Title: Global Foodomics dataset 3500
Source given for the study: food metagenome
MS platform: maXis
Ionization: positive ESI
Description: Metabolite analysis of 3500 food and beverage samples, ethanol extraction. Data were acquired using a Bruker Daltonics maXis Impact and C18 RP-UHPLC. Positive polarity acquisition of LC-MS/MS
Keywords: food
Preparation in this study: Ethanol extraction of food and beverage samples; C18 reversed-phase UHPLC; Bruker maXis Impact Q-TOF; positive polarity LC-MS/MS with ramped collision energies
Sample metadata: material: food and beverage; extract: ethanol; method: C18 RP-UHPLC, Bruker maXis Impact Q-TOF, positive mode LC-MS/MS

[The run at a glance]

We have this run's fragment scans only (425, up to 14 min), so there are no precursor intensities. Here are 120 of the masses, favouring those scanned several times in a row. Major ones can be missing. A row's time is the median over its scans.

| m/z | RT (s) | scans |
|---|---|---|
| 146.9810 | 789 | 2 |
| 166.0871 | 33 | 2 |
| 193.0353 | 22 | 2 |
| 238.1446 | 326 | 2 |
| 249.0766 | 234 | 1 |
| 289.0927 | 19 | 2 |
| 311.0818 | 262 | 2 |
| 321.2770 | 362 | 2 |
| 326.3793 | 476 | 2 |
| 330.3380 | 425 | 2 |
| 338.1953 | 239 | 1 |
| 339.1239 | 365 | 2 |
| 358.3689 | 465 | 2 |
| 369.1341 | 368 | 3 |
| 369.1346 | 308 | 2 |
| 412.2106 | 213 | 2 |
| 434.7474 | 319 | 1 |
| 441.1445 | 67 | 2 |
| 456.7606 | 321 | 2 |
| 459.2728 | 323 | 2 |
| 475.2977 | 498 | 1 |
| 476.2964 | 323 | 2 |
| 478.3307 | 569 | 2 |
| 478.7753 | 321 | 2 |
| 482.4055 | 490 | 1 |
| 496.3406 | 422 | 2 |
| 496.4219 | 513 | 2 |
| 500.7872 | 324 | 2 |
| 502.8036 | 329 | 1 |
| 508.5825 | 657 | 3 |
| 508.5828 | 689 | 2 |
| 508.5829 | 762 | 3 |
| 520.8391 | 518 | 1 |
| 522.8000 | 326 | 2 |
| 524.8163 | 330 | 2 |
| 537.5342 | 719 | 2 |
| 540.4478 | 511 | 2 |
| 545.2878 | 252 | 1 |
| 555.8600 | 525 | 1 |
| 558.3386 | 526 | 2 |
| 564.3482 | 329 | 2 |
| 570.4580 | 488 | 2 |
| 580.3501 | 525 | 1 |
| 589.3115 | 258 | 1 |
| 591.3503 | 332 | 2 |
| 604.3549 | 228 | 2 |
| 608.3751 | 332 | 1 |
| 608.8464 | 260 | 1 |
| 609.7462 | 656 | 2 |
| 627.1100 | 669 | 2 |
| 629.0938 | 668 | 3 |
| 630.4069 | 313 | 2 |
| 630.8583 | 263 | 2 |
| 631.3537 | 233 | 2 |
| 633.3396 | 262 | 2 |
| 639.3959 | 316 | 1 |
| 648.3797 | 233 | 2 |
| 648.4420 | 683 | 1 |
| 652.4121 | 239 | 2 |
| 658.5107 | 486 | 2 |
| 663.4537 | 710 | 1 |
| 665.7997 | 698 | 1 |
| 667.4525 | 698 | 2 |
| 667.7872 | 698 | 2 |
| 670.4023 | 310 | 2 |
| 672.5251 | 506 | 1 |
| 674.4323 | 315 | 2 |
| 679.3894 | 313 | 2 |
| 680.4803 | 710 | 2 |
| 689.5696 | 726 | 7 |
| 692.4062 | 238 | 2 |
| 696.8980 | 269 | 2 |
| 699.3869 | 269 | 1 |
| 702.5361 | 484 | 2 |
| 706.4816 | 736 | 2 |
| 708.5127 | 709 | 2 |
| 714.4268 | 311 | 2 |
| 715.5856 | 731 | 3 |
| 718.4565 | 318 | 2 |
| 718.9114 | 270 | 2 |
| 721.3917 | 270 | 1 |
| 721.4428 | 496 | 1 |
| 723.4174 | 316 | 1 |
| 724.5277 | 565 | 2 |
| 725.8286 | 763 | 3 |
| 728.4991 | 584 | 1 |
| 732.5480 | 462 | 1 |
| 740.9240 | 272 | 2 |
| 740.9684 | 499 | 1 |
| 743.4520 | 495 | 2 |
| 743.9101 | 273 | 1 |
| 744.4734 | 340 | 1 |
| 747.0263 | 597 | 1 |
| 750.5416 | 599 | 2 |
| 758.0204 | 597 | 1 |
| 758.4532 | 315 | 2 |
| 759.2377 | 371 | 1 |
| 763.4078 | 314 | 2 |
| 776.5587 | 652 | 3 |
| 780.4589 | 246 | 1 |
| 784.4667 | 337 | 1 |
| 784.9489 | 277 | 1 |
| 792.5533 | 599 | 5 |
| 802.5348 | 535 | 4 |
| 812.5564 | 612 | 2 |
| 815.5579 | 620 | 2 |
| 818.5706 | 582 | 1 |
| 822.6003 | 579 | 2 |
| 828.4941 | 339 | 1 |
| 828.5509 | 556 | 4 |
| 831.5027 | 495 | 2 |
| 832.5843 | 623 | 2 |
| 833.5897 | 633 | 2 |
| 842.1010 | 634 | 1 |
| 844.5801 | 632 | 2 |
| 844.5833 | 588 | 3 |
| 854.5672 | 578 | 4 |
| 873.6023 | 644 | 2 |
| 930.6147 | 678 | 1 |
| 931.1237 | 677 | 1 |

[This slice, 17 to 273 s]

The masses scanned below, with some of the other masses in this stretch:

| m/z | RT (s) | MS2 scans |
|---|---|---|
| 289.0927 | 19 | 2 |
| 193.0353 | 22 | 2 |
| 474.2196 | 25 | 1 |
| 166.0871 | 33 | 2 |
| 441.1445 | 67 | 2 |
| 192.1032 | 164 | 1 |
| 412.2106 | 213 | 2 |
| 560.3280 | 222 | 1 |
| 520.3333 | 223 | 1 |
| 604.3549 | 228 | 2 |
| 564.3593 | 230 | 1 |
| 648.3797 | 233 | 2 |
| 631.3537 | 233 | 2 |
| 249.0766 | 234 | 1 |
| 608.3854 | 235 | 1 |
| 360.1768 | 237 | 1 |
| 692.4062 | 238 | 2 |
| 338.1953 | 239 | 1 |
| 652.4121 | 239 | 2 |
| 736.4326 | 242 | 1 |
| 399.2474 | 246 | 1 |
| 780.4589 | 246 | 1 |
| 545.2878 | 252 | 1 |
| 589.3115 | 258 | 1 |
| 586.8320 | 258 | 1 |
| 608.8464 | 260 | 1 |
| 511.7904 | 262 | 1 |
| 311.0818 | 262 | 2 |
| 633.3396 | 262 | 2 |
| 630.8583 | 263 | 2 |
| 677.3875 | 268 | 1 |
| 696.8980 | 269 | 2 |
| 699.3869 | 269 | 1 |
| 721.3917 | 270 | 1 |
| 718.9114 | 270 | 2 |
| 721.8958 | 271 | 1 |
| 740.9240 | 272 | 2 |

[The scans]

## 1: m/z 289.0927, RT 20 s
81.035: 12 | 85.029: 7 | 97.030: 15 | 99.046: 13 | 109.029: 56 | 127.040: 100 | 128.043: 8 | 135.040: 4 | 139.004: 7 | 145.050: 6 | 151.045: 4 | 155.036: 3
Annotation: The ion is C12H17O8+. (p = 1.00).
Peak assignments:
  85.029: C4H5O2+
  97.030: C5H5O2+
  109.029: C6H5O2+
  127.040: C6H7O3+
  145.050: C6H9O4+

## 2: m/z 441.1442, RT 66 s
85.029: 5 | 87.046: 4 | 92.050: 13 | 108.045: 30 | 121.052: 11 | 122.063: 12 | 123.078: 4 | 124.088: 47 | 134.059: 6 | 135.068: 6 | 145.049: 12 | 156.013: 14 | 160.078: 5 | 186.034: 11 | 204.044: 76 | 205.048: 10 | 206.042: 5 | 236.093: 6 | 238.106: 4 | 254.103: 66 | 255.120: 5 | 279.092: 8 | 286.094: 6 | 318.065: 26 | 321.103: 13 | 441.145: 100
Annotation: [M+H]+ of C18H24N4O7S, probably Cc1cc(C)nc(NS(=O)(=O)c2ccc(NC3OC(CO)C(O)C(O)C3O)cc2)n1. (p = 0.75).
Possible structures for C18H24N4O7S [M+H]+ (probability):
  Cc1cc(C)nc(NS(=O)(=O)c2ccc(NC3OC(CO)C(O)C(O)C3O)cc2)n1: 0.75
  other: 0.25
Peak assignments:
  85.029: C4H5O2+
  92.050: C6H6N+
  108.045: C6H6NO+
  121.052: C5H5N4+
  122.063: C4H12NOS+
  124.088: C6H10N3+ from *Nc1nc(C)cc(C)n1
  135.068: C6H7N4+
  145.049: C6H9O4+
  156.013: C6H6NO2S+
  206.042: C5H8N3O6+
  236.093: C12H14NO4+
  238.106: C7H16N3O6+
  254.103: C12H16NO5+ from *c1ccc(NC2OC(CO)C(O)C(O)C2O)cc1
  286.094: C12H16NO7+
  318.065: C12H16NO7S+ from *S(=O)(=O)c1ccc(NC2OC(CO)C(O)C(O)C2O)cc1
  441.145: C18H25N4O7S+ (precursor)

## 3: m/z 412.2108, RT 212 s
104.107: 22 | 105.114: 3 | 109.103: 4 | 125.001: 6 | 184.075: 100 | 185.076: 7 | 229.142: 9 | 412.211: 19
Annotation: Tentatively the lipid LPC 9:1;O (C17H34NO8P, [M+H]+). (p = 0.51).
Peak assignments:
  104.107: C5H14NO+
  109.103: C8H13+
  125.001: C2H6O4P+
  184.075: C5H15NO4P+
  412.211: C17H35NO8P+ (precursor)

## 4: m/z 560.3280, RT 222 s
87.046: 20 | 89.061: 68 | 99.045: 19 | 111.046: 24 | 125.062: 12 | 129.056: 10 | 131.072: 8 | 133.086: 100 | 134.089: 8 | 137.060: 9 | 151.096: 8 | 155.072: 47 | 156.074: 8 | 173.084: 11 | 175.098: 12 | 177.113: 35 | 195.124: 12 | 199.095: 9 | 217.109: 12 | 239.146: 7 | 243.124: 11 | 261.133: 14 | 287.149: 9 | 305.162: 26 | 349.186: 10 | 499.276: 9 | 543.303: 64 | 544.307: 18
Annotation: Likely formula C24H46O13 ([M+NH4]+, ion C24H50NO13+). (p = 0.97).
Peak assignments:
  89.061: C4H9O2+
  99.045: C5H7O2+
  129.056: C6H9O3+
  131.072: C6H11O3+
  137.060: C8H9O2+
  155.072: C8H11O3+
  173.084: C11H11NO+•
  175.098: C8H15O4+
  177.113: C8H17O4+
  195.124: C8H19O5+
  217.109: C10H17O5+
  239.146: C17H19O+
  243.124: C12H19O5+
  287.149: C14H23O6+
  305.162: C14H25O7+
  499.276: C22H43O12+ (loss of C2H7NO)
  543.303: C24H47O13+ (loss of NH3)

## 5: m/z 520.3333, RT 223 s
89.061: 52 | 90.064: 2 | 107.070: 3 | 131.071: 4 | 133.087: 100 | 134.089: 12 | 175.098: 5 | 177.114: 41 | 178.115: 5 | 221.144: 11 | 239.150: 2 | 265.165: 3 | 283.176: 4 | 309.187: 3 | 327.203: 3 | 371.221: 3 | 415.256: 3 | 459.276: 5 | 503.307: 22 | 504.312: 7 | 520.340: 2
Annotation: Level 3: C22H46O12 | [M+NH4]+ | undecaethylene glycol or isomer | OCCOCCOCCOCCOCCOCCOCCOCCOCCOCCOCCO.
Peak assignments:
  89.061: C4H9O2+
  131.071: C6H11O3+
  175.098: C8H15O4+
  177.114: C8H17O4+
  503.307: C22H47O12+ (loss of NH3)
  520.340: C22H50NO12+ (precursor)

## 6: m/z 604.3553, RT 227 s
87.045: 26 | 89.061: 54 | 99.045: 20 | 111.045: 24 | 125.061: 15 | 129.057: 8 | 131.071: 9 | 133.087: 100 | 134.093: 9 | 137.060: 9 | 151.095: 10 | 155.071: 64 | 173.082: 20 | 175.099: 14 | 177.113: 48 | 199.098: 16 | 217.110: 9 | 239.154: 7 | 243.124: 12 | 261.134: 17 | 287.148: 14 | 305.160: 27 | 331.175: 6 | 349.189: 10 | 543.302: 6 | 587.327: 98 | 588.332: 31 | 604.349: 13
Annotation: Likely formula C26H50O14 ([M+NH4]+, ion C26H54NO14+). (p = 0.96).
Peak assignments:
  87.045: C4H7O2+
  99.045: C5H7O2+
  111.045: C6H7O2+
  125.061: C7H9O2+
  131.071: C6H11O3+
  137.060: C8H9O2+
  155.071: C8H11O3+
  173.082: C8H13O4+
  177.113: C8H17O4+
  199.098: C10H15O4+
  243.124: C12H19O5+
  261.134: C12H21O6+
  305.160: C14H25O7+
  331.175: C16H27O7+
  543.302: C24H47O13+ (loss of C2H7NO)
  587.327: C26H51O14+ (loss of NH3)

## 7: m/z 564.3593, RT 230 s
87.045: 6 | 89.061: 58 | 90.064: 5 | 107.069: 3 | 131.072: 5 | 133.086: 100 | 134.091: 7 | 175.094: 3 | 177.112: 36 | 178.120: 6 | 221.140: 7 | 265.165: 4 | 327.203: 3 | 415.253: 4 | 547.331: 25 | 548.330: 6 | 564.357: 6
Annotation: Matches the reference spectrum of dodecaethylene glycol. Formula C24H50O13, ion [M+NH4]+, structure OCCOCCOCCOCCOCCOCCOCCOCCOCCOCCOCCOCCO.
Peak assignments:
  87.045: C4H7O2+
  89.061: C4H9O2+ from *CCOCCO
  131.072: C6H11O3+
  177.112: C8H17O4+ from *CCOCCOCCOCCO
  221.140: C10H21O5+ from *CCOCCOCCOCCOCCO
  265.165: C12H25O6+ from *CCOCCOCCOCCOCCOCCO
  564.357: C24H54NO13+ (precursor)

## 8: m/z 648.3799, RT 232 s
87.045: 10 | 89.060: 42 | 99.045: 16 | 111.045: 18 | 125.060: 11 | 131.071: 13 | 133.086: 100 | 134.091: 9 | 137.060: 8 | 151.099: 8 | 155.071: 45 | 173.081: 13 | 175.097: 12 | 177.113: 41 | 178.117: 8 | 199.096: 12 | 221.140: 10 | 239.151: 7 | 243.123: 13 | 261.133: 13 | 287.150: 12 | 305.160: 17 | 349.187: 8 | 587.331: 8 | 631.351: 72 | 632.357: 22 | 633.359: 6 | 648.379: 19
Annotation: Likely formula C28H54O15 ([M+NH4]+, ion C28H58NO15+). (p = 0.94).
Possible structures for C28H54O15 [M+NH4]+ (probability):
  OCCOCCOCCOCCOCCOCCOC1COC2C(OCCOCCOCCOCCOCCO)COC12 (in silico): 0.08
  O=C(O)CCCCC(=O)OCCOCCOCCOCCOCCOCCOCCOCCOCCOCCOCCO: 0.05
  other: 0.87
Peak assignments:
  87.045: C4H7O2+
  89.060: C4H9O2+
  99.045: C5H7O2+
  111.045: C6H7O2+
  125.060: C7H9O2+
  131.071: C6H11O3+
  137.060: C8H9O2+
  155.071: C8H11O3+
  173.081: C8H13O4+
  175.097: C8H15O4+
  177.113: C8H17O4+
  199.096: C10H15O4+
  221.140: C10H21O5+
  239.151: C10H23O6+
  243.123: C12H19O5+
  261.133: C12H21O6+
  287.150: C14H23O6+
  305.160: C14H25O7+
  349.187: C16H29O8+
  587.331: C26H51O14+ (loss of C2H7NO)
  648.379: C28H58NO15+ (precursor)

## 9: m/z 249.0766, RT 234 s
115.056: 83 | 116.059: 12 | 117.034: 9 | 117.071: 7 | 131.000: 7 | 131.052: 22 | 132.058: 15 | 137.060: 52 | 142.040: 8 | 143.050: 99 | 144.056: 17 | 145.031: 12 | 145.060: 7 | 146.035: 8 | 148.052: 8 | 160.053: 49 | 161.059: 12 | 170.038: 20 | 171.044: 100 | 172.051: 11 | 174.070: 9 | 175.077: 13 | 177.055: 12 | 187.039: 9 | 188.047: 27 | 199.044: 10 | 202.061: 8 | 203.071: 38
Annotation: The ion is C13H13O5+. (p = 0.99).
Possible structures for C13H12O5 [M+H]+ (probability):
  COc1cc2c(cc1O)C(=O)CCC(C(=O)O)=C2: 0.08
  COc1cc2c(cc1O)C(=O)C1COC(=O)C1C2: 0.04
  other: 0.88
Peak assignments:
  115.056: C9H7+
  117.034: C8H5O+
  117.071: C9H9+
  132.058: C9H8O+•
  137.060: C8H9O2+
  143.050: C10H7O+
  160.053: C10H8O2+•
  170.038: C11H6O2+•
  171.044: C11H7O2+ (loss of C2H6O3)
  175.077: C11H11O2+ (loss of C2H2O3)
  177.055: C10H9O3+ (loss of C3H4O2)
  187.039: C11H7O3+ (loss of C2H6O2)
  203.071: C12H11O3+ (loss of CH2O2)

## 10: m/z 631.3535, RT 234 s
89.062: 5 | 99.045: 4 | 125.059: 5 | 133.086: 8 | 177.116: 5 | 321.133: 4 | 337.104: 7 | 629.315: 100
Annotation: Elutes with scan 8, and together they fit one molecule, C28H54O15, as [M+NH4]+ there and [M+H]+ here. The ion is then C28H55O15+.

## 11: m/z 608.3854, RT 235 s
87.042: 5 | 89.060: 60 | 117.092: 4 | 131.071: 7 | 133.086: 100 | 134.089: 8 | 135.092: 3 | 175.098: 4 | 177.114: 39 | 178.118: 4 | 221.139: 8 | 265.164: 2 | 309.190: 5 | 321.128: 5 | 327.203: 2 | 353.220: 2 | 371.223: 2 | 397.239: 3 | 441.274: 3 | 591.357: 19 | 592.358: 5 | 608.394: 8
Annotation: Formula C26H54O14, ion [M+NH4]+. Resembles HO-PEG13-OH (OCCOCCOCCOCCOCCOCCOCCOCCOCCOCCOCCOCCOCCO) but not peak for peak; possibly an isomer.
Peak assignments:
  89.060: C4H9O2+
  117.092: C6H13O2+
  177.114: C8H17O4+
  221.139: C10H21O5+
  608.394: C26H58NO14+ (precursor)

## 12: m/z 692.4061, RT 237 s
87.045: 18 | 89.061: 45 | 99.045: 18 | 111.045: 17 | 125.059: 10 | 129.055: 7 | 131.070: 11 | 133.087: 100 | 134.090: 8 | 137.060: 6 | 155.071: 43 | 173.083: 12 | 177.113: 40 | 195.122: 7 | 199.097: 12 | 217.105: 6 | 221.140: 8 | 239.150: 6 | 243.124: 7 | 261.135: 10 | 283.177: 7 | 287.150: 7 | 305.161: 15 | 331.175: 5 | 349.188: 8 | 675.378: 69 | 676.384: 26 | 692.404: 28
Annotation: Likely formula C30H58O16 ([M+NH4]+, ion C30H62NO16+). (p = 0.92).
Possible structures for C30H58O16 [M+NH4]+ (probability):
  OCCOCCOCCOCCOCCOCCOC1COC2C(OCCOCCOCCOCCOCCOCCO)COC12 (in silico): 0.08
  O=C(O)CCCCC(=O)OCCOCCOCCOCCOCCOCCOCCOCCOCCOCCOCCOCCO: 0.04
  O=C(CCCCC(=O)OCCOCCOCCOCCOCCOCCO)OCCOCCOCCOCCOCCOCCO (in silico): 0.03
  other: 0.85
Peak assignments:
  87.045: C4H7O2+
  89.061: C4H9O2+
  99.045: C5H7O2+
  111.045: C6H7O2+
  129.055: C6H9O3+
  131.070: C6H11O3+
  137.060: C8H9O2+
  155.071: C8H11O3+
  173.083: C8H13O4+
  177.113: C8H17O4+
  199.097: C10H15O4+
  221.140: C10H21O5+
  239.150: C10H23O6+
  243.124: C12H19O5+
  261.135: C12H21O6+
  283.177: C12H27O7+
  287.150: C14H23O6+
  305.161: C14H25O7+
  349.188: C16H29O8+
  692.404: C30H62NO16+ (precursor)

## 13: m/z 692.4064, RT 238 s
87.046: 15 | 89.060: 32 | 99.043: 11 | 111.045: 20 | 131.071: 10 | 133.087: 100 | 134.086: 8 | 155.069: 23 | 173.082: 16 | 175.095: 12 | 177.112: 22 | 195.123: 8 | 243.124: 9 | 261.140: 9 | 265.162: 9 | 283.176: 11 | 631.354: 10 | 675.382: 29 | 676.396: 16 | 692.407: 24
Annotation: Likely formula C30H58O16 ([M+NH4]+, ion C30H62NO16+). (p = 0.90).
Possible structures for C30H58O16 [M+NH4]+ (probability):
  OCCOCCOCCOCCOCCOCCOC1COC2C(OCCOCCOCCOCCOCCOCCO)COC12 (in silico): 0.08
  O=C(O)CCCCC(=O)OCCOCCOCCOCCOCCOCCOCCOCCOCCOCCOCCOCCO: 0.04
  O=C(CCCCC(=O)OCCOCCOCCOCCOCCOCCO)OCCOCCOCCOCCOCCOCCO (in silico): 0.03
  other: 0.85
Peak assignments:
  89.060: C4H9O2+
  111.045: C6H7O2+
  131.071: C6H11O3+
  173.082: C8H13O4+
  177.112: C8H17O4+
  195.123: C8H19O5+
  243.124: C12H19O5+
  283.176: C12H27O7+
  631.354: C28H55O15+ (loss of C2H7NO)
  675.382: C30H59O16+ (loss of NH3)
  692.407: C30H62NO16+ (precursor)

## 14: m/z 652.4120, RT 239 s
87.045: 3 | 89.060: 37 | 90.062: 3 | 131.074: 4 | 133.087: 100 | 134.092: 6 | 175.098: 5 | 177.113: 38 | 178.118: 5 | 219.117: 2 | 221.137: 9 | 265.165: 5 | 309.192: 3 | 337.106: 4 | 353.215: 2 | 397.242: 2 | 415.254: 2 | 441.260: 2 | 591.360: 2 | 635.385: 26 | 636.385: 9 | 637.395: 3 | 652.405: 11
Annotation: C28H58O15, [M+NH4]+: HO-PEG14-OH or an isomer (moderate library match). OCCOCCOCCOCCOCCOCCOCCOCCOCCOCCOCCOCCOCCOCCO.
Peak assignments:
  87.045: C4H7O2+
  89.060: C4H9O2+
  175.098: C8H15O4+
  177.113: C8H17O4+
  219.117: C17H15+
  309.192: C14H29O7+

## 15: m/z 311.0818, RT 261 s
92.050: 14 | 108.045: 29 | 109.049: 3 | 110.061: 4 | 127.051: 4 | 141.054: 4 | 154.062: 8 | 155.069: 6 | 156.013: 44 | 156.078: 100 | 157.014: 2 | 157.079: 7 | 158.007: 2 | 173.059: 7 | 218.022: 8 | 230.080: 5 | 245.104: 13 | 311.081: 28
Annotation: [M+H]+ of C12H14N4O4S, probably Sulfadimethoxine, COc1cc(NS(=O)(=O)c2ccc(N)cc2)nc(OC)n1. (p = 0.79). Likely class: Benzene and substituted derivatives.
Possible structures for C12H14N4O4S [M+H]+ (probability):
  Sulfadimethoxine, COc1cc(NS(=O)(=O)c2ccc(N)cc2)nc(OC)n1: 0.79
  sulphamoprine, COc1cc(OC)nc(NS(=O)(=O)c2ccc(N)cc2)n1: 0.09
  Sulfadoxine, COc1ncnc(NS(=O)(=O)c2ccc(N)cc2)c1OC: 0.05
  other: 0.07
Peak assignments:
  92.050: C6H6N+ from *c1ccc(N)cc1
  108.045: C6H6NO+
  154.062: C6H8N3O2+ from *Nc1cc(OC)nc(OC)n1
  156.013: C6H6NO2S+ from *S(=O)(=O)c1ccc(N)cc1
  156.078: C6H10N3O2+ from *Nc1cc(OC)nc(OC)n1
  245.104: C12H13N4O2+ (loss of H2O2S)
  311.081: C12H15N4O4S+ (precursor)

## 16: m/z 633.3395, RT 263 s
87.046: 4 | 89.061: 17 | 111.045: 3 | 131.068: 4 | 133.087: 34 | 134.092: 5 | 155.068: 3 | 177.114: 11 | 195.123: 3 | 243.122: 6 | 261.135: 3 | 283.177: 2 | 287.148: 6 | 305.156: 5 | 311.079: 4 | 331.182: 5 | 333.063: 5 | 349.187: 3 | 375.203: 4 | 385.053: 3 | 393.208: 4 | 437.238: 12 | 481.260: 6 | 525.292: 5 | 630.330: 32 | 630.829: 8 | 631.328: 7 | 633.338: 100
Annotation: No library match. Formula: undetermined. By mass alone: 111.045 C6H7O2+, 89.061 C4H9O2+. Commonly read as 89.061 (polyethylene glycol unit), though other structures fit.

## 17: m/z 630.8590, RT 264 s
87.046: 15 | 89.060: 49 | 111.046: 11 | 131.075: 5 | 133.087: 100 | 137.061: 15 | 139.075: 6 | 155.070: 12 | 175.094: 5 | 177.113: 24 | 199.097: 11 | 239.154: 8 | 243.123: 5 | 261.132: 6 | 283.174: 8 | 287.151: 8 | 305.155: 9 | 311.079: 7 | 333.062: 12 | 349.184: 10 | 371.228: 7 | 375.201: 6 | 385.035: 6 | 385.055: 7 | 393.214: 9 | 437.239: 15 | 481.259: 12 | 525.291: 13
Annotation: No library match. Formula: undetermined. By mass alone: 89.060 C4H9O2+. Commonly read as 89.060 (polyethylene glycol unit), though other structures fit.

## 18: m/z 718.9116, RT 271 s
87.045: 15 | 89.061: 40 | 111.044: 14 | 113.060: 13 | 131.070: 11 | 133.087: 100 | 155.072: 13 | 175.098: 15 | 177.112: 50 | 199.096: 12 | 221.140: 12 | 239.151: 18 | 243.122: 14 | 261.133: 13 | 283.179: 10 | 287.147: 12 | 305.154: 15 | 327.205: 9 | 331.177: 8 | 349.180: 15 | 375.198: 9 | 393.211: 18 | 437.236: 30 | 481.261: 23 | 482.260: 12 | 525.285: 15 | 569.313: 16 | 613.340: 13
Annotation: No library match. Formula: undetermined. By mass alone: 155.072 C8H11O3+, 89.061 C4H9O2+, 87.045 C4H7O2+. Commonly read as 89.061 (polyethylene glycol unit), though other structures fit.

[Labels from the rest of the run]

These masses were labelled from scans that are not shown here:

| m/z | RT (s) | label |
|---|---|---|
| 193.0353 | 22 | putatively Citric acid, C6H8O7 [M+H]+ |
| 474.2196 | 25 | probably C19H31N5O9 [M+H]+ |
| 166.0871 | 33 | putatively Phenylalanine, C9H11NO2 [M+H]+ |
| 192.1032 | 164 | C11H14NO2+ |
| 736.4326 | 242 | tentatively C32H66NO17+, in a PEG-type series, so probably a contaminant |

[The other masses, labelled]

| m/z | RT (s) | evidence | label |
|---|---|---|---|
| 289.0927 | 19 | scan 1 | C12H17O8+ |
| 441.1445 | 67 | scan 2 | likely Cc1cc(C)nc(NS(=O)(=O)c2ccc(NC3OC(CO)C(O)C(O)C3O)cc2)n1, C18H24N4O7S [M+H]+ |
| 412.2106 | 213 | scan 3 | tentatively LPC 9:1;O, C17H34NO8P [M+H]+ |
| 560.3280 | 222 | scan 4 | probably C24H46O13 [M+NH4]+, in a PEG-type series, so probably a contaminant |
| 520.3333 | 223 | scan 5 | tentatively undecaethylene glycol or an isomer, C22H46O12 [M+NH4]+, usually a lab contaminant |
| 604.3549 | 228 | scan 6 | probably C26H50O14 [M+NH4]+, in a PEG-type series, so probably a contaminant |
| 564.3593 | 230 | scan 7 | putatively dodecaethylene glycol, C24H50O13 [M+NH4]+, usually a lab contaminant |
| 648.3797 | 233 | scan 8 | probably C28H54O15 [M+NH4]+, in a PEG-type series, so probably a contaminant |
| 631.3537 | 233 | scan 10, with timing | probably [M+H]+ of the molecule that gives 648.3797 (C28H54O15), in a PEG-type series, so probably a contaminant |
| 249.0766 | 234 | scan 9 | C13H13O5+ |
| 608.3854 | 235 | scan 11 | tentatively HO-PEG13-OH or an isomer, C26H54O14 [M+NH4]+, usually a lab contaminant |
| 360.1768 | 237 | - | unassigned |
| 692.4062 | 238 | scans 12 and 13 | probably C30H58O16 [M+NH4]+, in a PEG-type series, so probably a contaminant |
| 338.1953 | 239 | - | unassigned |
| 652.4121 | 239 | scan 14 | tentatively HO-PEG14-OH or an isomer, C28H58O15 [M+NH4]+, usually a lab contaminant |
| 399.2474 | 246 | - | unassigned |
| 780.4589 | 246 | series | probably a PEG-type polymer or detergent, in a series 44.026 Da apart in neutral mass |
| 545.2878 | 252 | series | probably a PEG-type polymer or detergent, in a series 44.026 Da apart in neutral mass |
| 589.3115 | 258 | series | probably a PEG-type polymer or detergent, in a series 44.026 Da apart in neutral mass |
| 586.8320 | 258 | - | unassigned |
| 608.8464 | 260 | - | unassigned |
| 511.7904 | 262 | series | probably a PEG-type polymer or detergent, in a series 44.026 Da apart in neutral mass |
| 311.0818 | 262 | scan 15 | likely Sulfadimethoxine, C12H14N4O4S [M+H]+, often an added standard |
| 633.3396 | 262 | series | probably a PEG-type polymer or detergent, in a series 44.026 Da apart in neutral mass |
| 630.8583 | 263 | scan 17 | unassigned |
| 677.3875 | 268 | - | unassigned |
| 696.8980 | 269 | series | probably a PEG-type polymer or detergent, in a series 44.026 Da apart in neutral mass |
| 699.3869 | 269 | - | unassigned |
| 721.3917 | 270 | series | probably a PEG-type polymer or detergent, in a series 44.026 Da apart in neutral mass |
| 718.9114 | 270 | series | probably a PEG-type polymer or detergent, in a series 44.026 Da apart in neutral mass |
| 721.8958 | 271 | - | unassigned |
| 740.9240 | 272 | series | probably a PEG-type polymer or detergent, in a series 44.026 Da apart in neutral mass |

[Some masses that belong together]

- At 233 s, 2 masses probably come from one molecule, C28H54O15, in a PEG-type series, so probably a contaminant: 648.3797 [M+NH4]+ and 631.3537 [M+H]+.